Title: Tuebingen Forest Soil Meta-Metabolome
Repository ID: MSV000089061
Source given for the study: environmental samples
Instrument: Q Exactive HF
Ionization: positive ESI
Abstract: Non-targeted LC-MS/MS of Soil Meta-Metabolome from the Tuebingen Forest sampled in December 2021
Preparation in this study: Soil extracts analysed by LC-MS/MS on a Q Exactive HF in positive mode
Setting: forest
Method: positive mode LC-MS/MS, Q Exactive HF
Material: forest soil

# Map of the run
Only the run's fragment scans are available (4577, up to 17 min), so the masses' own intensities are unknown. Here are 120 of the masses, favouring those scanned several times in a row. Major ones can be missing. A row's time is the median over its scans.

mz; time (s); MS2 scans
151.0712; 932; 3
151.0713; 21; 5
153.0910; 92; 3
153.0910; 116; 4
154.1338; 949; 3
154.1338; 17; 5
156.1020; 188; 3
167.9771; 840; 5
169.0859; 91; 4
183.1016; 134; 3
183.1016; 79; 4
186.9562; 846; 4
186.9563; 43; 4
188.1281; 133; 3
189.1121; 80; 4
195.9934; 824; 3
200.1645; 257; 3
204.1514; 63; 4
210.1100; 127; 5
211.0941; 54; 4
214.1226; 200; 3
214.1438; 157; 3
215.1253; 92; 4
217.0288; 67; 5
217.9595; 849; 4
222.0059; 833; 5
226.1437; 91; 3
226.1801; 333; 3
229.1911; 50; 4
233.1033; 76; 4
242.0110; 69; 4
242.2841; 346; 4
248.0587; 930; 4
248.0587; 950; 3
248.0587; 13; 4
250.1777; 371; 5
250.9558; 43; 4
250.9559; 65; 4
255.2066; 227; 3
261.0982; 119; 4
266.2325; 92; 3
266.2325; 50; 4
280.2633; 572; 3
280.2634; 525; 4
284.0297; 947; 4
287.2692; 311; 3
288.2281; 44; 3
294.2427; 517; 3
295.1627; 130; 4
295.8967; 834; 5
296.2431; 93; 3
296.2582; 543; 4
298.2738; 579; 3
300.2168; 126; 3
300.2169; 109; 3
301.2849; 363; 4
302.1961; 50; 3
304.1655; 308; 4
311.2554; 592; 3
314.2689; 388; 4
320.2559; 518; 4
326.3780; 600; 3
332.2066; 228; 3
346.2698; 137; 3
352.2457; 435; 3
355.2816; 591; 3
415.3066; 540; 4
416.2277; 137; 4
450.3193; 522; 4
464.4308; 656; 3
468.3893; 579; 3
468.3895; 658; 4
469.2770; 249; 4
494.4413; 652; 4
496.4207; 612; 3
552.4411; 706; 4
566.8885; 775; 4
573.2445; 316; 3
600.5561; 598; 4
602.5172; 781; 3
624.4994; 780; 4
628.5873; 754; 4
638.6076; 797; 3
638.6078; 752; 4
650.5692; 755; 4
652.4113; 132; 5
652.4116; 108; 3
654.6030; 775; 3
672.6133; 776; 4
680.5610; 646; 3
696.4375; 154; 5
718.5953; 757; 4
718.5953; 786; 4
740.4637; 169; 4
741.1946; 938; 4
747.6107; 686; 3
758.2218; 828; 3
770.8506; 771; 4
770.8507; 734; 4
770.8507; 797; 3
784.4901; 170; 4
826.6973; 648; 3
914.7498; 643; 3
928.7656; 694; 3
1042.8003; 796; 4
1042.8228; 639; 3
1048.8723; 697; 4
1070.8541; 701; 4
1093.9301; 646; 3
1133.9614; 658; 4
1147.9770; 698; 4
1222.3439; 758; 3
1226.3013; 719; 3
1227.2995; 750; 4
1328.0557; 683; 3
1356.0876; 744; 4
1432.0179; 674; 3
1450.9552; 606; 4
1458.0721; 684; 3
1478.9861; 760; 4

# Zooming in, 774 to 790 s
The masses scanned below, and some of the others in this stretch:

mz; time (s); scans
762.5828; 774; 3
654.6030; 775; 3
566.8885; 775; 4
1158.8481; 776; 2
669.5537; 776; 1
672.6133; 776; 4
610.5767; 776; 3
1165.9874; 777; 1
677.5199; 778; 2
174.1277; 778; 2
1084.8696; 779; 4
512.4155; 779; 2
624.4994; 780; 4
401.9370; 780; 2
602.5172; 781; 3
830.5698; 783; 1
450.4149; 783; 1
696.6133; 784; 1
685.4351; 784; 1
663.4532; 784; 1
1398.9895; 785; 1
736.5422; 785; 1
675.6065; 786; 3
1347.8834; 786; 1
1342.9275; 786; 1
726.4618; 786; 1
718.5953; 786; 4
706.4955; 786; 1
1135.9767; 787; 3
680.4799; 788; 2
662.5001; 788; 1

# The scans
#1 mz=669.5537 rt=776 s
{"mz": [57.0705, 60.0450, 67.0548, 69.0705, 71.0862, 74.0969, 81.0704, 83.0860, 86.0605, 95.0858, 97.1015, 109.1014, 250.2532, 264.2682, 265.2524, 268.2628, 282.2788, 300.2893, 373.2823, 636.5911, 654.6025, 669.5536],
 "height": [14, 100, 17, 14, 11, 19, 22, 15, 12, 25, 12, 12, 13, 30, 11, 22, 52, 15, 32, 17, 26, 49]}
Small ions: 109.1014 C8H13+, 97.1015 C7H13+, 95.0858 C7H11+, 86.0605 C4H8NO+, 83.0860 C6H11+, 81.0704 C6H9+, 74.0969 C4H12N+, 71.0862 C5H11+, 69.0705 C5H9+, 67.0548 C5H7+, 60.0450 C2H6NO+, 57.0705 C4H9+.

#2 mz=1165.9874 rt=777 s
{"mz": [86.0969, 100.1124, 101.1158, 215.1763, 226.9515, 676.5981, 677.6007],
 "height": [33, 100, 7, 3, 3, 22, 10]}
Small ions: 100.1124 C6H14N+, 86.0969 C5H12N+. Often a marker: 86.0969 (leucine or isoleucine immonium); isomers are possible.

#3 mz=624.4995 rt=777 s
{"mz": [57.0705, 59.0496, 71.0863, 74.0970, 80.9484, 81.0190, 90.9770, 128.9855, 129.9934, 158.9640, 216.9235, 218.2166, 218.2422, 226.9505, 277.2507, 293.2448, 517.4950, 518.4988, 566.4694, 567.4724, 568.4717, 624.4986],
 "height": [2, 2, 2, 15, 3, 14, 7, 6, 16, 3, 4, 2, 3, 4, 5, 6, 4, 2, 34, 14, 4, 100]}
Composition C40H66NO4+; not identified further. This scan alone may not settle the call.

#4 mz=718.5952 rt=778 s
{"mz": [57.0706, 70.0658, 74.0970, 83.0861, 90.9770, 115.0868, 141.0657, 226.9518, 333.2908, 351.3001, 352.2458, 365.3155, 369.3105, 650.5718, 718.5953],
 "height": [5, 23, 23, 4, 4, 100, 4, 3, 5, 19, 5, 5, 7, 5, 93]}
Small ions: 115.0868 C5H11N2O+, 74.0970 C4H12N+, 70.0658 C4H8N+. Often a marker: 70.0658 (proline immonium); isomers are possible.

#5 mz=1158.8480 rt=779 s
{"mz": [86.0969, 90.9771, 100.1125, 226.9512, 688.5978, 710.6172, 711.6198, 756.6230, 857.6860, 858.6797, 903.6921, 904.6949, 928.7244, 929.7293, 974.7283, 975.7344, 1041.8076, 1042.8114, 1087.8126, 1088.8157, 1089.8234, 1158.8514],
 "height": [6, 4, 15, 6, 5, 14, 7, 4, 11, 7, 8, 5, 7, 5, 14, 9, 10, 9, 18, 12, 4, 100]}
Small ions: 100.1125 C6H14N+, 86.0969 C5H12N+. Often a marker: 86.0969 (leucine or isoleucine immonium); isomers are possible.

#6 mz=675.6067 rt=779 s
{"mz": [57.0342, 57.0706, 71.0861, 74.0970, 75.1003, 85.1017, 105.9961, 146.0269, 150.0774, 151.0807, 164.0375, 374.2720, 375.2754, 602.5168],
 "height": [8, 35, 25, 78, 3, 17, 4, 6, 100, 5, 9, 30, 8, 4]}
Small ions: 85.1017 C6H13+, 74.0970 C4H12N+, 71.0861 C5H11+.

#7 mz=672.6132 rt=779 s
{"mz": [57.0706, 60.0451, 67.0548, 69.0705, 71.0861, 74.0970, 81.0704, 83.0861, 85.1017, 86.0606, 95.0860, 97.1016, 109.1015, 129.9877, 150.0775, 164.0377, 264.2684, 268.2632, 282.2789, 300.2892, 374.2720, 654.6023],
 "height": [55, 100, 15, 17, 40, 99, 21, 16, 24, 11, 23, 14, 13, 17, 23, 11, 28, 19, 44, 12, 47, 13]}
A weak lead: Cer 40:0;O5, C40H81NO6, [M+H]+.
Peaks: 57.0706 C4H9+ | 60.0451 C2H6NO+ | 67.0548 C5H7+ | 69.0705 C5H9+ | 71.0861 C5H11+ | 74.0970 C4H12N+ | 81.0704 C6H9+ | 83.0861 C6H11+ | 85.1017 C6H13+ | 86.0606 C4H8NO+ | 95.0860 C7H11+ | 97.1016 C7H13+ | 109.1015 C8H13+ | 150.0775 C5H12NO4+

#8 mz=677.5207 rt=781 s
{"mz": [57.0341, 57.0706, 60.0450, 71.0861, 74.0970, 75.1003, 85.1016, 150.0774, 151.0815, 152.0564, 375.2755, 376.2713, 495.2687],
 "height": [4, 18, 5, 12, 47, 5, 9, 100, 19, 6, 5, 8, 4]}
Small ions: 85.1016 C6H13+, 74.0970 C4H12N+, 71.0861 C5H11+.

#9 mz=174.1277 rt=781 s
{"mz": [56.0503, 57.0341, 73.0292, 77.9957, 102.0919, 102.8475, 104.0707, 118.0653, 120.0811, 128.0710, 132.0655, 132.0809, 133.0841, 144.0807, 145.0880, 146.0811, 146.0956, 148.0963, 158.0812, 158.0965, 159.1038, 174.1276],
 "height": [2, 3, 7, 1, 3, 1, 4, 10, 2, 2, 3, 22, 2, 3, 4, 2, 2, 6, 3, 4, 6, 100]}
Ion C12H16N+, likely [M+H]+ of C12H15N; structure open.

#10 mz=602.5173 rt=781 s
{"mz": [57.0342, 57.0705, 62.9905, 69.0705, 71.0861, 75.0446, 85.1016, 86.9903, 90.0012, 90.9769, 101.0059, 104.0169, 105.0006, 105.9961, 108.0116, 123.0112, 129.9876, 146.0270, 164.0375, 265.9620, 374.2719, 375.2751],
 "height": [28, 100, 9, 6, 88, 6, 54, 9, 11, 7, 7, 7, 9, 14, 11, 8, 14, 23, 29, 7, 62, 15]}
Small ions: 85.1016 C6H13+, 75.0446 C3H7O2+, 71.0861 C5H11+, 69.0705 C5H9+, 57.0705 C4H9+, 57.0342 C3H5O+.

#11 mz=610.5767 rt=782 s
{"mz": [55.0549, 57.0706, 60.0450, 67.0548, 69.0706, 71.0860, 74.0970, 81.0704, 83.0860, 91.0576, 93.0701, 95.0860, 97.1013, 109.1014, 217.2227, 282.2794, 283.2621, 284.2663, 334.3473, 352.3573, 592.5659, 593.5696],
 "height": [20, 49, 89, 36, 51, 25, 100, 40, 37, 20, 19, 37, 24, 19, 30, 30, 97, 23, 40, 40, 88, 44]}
Probably Cer 38:1;O3, C38H75NO4, as [M+H]+.
Peaks: 55.0549 C4H7+ | 57.0706 C4H9+ | 60.0450 C2H6NO+ | 67.0548 C5H7+ | 69.0706 C5H9+ | 71.0860 C5H11+ | 74.0970 C4H12N+ | 81.0704 C6H9+ | 83.0860 C6H11+ | 93.0701 C7H9+ | 95.0860 C7H11+ | 97.1013 C7H13+ | 109.1014 C8H13+ | 282.2794 C18H36NO+ | 334.3473 C23H44N+

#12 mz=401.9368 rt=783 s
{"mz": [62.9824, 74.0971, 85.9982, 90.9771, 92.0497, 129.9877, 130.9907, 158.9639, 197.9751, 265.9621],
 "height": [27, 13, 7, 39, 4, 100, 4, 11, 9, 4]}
Likely inorganic or metal-containing ion.

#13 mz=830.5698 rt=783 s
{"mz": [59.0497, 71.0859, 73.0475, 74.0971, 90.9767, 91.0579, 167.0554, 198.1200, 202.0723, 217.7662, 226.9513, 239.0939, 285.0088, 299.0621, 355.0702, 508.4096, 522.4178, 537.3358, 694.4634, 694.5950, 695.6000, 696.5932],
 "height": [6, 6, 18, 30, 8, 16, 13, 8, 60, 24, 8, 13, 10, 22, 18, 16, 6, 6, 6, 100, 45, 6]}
Small ions: 74.0971 C4H12N+, 71.0859 C5H11+, 59.0497 C3H7O+.

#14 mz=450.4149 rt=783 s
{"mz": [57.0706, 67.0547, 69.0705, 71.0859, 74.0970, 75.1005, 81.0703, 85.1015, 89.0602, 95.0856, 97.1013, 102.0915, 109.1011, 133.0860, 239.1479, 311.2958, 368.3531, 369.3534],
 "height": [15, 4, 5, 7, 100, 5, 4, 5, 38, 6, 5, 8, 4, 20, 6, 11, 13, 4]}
Best ion formula, uncertain: C25H56NO5+.
Peaks: 57.0706 C4H9+ | 69.0705 C5H9+ | 71.0859 C5H11+ | 85.1015 C6H13+ | 95.0856 C7H11+ | 97.1013 C7H13+ | 109.1011 C8H13+ | 368.3531 C23H46NO2+

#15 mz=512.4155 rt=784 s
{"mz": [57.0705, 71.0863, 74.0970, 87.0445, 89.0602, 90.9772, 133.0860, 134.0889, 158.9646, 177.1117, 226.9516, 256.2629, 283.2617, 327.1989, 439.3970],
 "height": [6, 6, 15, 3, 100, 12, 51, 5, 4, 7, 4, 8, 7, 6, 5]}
Tentatively Dodecylheptaglycol, CCCCCCCCCCCCOCCOCCOCCOCCOCCOCCOCCO or a related isomer (C26H54O8, [M+NH4]+). Likely class: Organooxygen compounds.
Peaks: 57.0705 C4H9+ | 71.0863 C5H11+ | 89.0602 C4H9O2+ | 133.0860 C6H13O3+

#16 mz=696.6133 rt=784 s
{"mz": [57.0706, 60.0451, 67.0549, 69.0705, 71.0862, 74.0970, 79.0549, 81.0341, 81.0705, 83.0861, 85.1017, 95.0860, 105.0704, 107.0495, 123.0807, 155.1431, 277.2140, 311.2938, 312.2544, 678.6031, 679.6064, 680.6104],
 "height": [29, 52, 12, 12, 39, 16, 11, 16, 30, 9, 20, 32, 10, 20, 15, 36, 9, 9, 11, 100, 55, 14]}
Best ion formula, uncertain: C42H82NO6+.
Peaks: 57.0706 C4H9+ | 60.0451 C2H6NO+ | 67.0549 C5H7+ | 69.0705 C5H9+ | 71.0862 C5H11+ | 74.0970 C4H12N+ | 79.0549 C6H7+ | 81.0341 C5H5O+ | 81.0705 C6H9+ | 83.0861 C6H11+ | 85.1017 C6H13+ | 95.0860 C7H11+ | 105.0704 C8H9+ | 107.0495 C7H7O+ | 123.0807 C8H11O+ | 155.1431 C10H19O+ | 312.2544 C18H34NO3+

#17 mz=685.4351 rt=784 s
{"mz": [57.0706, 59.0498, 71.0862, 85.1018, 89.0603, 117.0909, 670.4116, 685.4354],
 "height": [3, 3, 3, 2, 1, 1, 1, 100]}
[M+Na]+ of C42H63O4P; best candidate, uncertain: Tris(2,4-di-tert-butylphenyl)phosphate, CC(C)(C)c1ccc(OP(=O)(Oc2ccc(C(C)(C)C)cc2C(C)(C)C)Oc2ccc(C(C)(C)C)cc2C(C)(C)C)c(C(C)(C)C)c1. This ion alone may not settle the call.
Peaks: 57.0706 C4H9+ | 59.0498 C3H7O+ | 71.0862 C5H11+ | 85.1018 C6H13+ | 685.4354 C42H63NaO4P+ precursor

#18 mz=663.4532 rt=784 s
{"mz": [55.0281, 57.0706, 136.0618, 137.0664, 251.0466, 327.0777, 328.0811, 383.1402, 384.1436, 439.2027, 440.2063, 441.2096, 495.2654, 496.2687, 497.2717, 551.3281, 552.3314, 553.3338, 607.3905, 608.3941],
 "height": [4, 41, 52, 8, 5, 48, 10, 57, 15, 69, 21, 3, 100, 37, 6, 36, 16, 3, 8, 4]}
Appears at about the same time as scan 17, and together they fit one molecule, C42H63O4P, as [M+Na]+ there and [M+H]+ here. [M+H]+ of C42H63O4P, probably Tris(2,4-di-tert-butylphenyl)phosphate, CC(C)(C)c1ccc(OP(=O)(Oc2ccc(C(C)(C)C)cc2C(C)(C)C)Oc2ccc(C(C)(C)C)cc2C(C)(C)C)c(C(C)(C)C)c1.

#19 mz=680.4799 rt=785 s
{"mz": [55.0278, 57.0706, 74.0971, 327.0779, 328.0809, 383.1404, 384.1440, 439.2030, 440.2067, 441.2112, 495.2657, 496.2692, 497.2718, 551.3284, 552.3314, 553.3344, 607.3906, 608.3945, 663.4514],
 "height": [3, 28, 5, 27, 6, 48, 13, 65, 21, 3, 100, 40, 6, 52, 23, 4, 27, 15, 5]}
Comes out with scan 18, and together they fit one molecule, C42H63O4P, as [M+H]+ there and [M+NH4]+ here. The ion is then C42H67NO4P+.

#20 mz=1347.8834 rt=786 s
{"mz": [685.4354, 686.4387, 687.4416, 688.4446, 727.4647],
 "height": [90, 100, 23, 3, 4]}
Appears at about the same time as scan 18, and the two masses fit one molecule, C42H63O4P, as [M+H]+ there and [2M+Na]+ here. That would make the ion C84H126NaO8P2+.

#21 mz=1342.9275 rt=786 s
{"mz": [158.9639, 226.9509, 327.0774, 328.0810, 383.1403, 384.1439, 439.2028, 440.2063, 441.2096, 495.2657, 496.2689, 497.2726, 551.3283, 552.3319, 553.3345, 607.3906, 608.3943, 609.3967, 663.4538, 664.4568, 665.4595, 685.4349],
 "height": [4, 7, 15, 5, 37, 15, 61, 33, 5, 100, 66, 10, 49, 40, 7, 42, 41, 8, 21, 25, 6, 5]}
Appears at about the same time as scan 18, and the two masses fit one molecule, C42H63O4P, as [M+H]+ there and [2M+NH4]+ here. The ion is then C84H130NO8P2+.

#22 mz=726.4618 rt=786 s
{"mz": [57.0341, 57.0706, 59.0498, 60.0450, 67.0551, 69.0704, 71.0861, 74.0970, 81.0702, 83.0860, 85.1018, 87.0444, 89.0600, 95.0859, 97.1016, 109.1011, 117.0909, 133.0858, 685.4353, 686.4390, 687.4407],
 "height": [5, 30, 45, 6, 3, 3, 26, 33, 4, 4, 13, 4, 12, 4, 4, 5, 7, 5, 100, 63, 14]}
Small ions: 89.0600 C4H9O2+, 85.1018 C6H13+, 74.0970 C4H12N+, 71.0861 C5H11+, 60.0450 C2H6NO+.

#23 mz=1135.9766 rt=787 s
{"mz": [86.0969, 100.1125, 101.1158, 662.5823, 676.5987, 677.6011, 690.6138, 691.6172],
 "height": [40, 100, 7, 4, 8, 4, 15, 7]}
Small ions: 100.1125 C6H14N+, 86.0969 C5H12N+. Often a marker: 86.0969 (leucine or isoleucine immonium); isomers are possible.

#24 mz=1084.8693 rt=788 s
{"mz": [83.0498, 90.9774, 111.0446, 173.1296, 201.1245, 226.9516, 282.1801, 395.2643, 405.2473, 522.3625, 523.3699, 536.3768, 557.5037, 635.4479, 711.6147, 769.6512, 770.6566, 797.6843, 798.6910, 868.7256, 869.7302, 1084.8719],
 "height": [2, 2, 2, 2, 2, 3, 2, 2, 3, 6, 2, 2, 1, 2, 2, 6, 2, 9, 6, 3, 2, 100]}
Small ions: 111.0446 C6H7O2+, 83.0498 C5H7O+.

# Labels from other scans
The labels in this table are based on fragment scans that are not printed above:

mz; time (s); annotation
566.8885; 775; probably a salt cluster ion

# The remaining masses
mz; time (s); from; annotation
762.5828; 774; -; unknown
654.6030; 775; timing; probably [M+H-H2O]+ of the molecule that gives 672.6133 (tentatively Cer 40:0;O5)
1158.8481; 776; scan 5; unknown
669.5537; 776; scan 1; unknown
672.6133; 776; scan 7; tentatively Cer 40:0;O5, C40H81NO6 [M+H]+
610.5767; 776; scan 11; likely Cer 38:1;O3, C38H75NO4 [M+H]+
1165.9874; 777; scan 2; unknown
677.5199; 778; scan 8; unknown
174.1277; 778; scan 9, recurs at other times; probably C12H15N [M+H]+ (perhaps background, or a peak's tail)
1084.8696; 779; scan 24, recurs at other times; unknown (perhaps background, or a peak's tail)
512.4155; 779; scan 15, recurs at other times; tentatively Dodecylheptaglycol or an isomer, C26H54O8 [M+NH4]+, usually a lab contaminant (perhaps background, or a peak's tail)
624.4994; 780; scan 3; probably C40H66NO4+
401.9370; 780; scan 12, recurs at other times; probably an inorganic or metal-containing ion (perhaps background, or a peak's tail)
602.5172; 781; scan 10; unknown
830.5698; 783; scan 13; unknown
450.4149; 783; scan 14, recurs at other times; tentatively C25H56NO5+ (perhaps background, or a peak's tail)
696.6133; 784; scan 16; tentatively C42H82NO6+
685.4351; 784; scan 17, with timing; probably [M+Na]+ of the molecule that gives 663.4532 (likely Tris(2,4-di-tert-butylphenyl)phosphate), usually a lab contaminant
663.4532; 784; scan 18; likely Tris(2,4-di-tert-butylphenyl)phosphate, C42H63O4P [M+H]+, usually a lab contaminant
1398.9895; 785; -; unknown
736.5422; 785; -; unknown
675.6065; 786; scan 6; unknown
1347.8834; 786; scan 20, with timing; probably [2M+Na]+ of the molecule that gives 663.4532 (likely Tris(2,4-di-tert-butylphenyl)phosphate), usually a lab contaminant
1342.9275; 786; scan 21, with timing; probably [2M+NH4]+ of the molecule that gives 663.4532 (likely Tris(2,4-di-tert-butylphenyl)phosphate), usually a lab contaminant
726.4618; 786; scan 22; unknown
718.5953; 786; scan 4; unknown
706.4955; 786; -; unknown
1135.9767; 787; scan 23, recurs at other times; unknown (perhaps background, or a peak's tail)
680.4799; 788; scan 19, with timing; probably [M+NH4]+ of the molecule that gives 663.4532 (likely Tris(2,4-di-tert-butylphenyl)phosphate), usually a lab contaminant
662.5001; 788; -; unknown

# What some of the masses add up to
- At 776 s, 2 masses probably come from one molecule, tentatively Cer 40:0;O5 (C40H81NO6): 672.6133 [M+H]+ and 654.6030 [M+H-H2O]+.
- At 784 s, 5 masses probably come from one molecule, likely Tris(2,4-di-tert-butylphenyl)phosphate (C42H63O4P), usually a lab contaminant: 663.4532 [M+H]+, 685.4351 [M+Na]+, 680.4799 [M+NH4]+, 1347.8834 [2M+Na]+ and 1342.9275 [2M+NH4]+.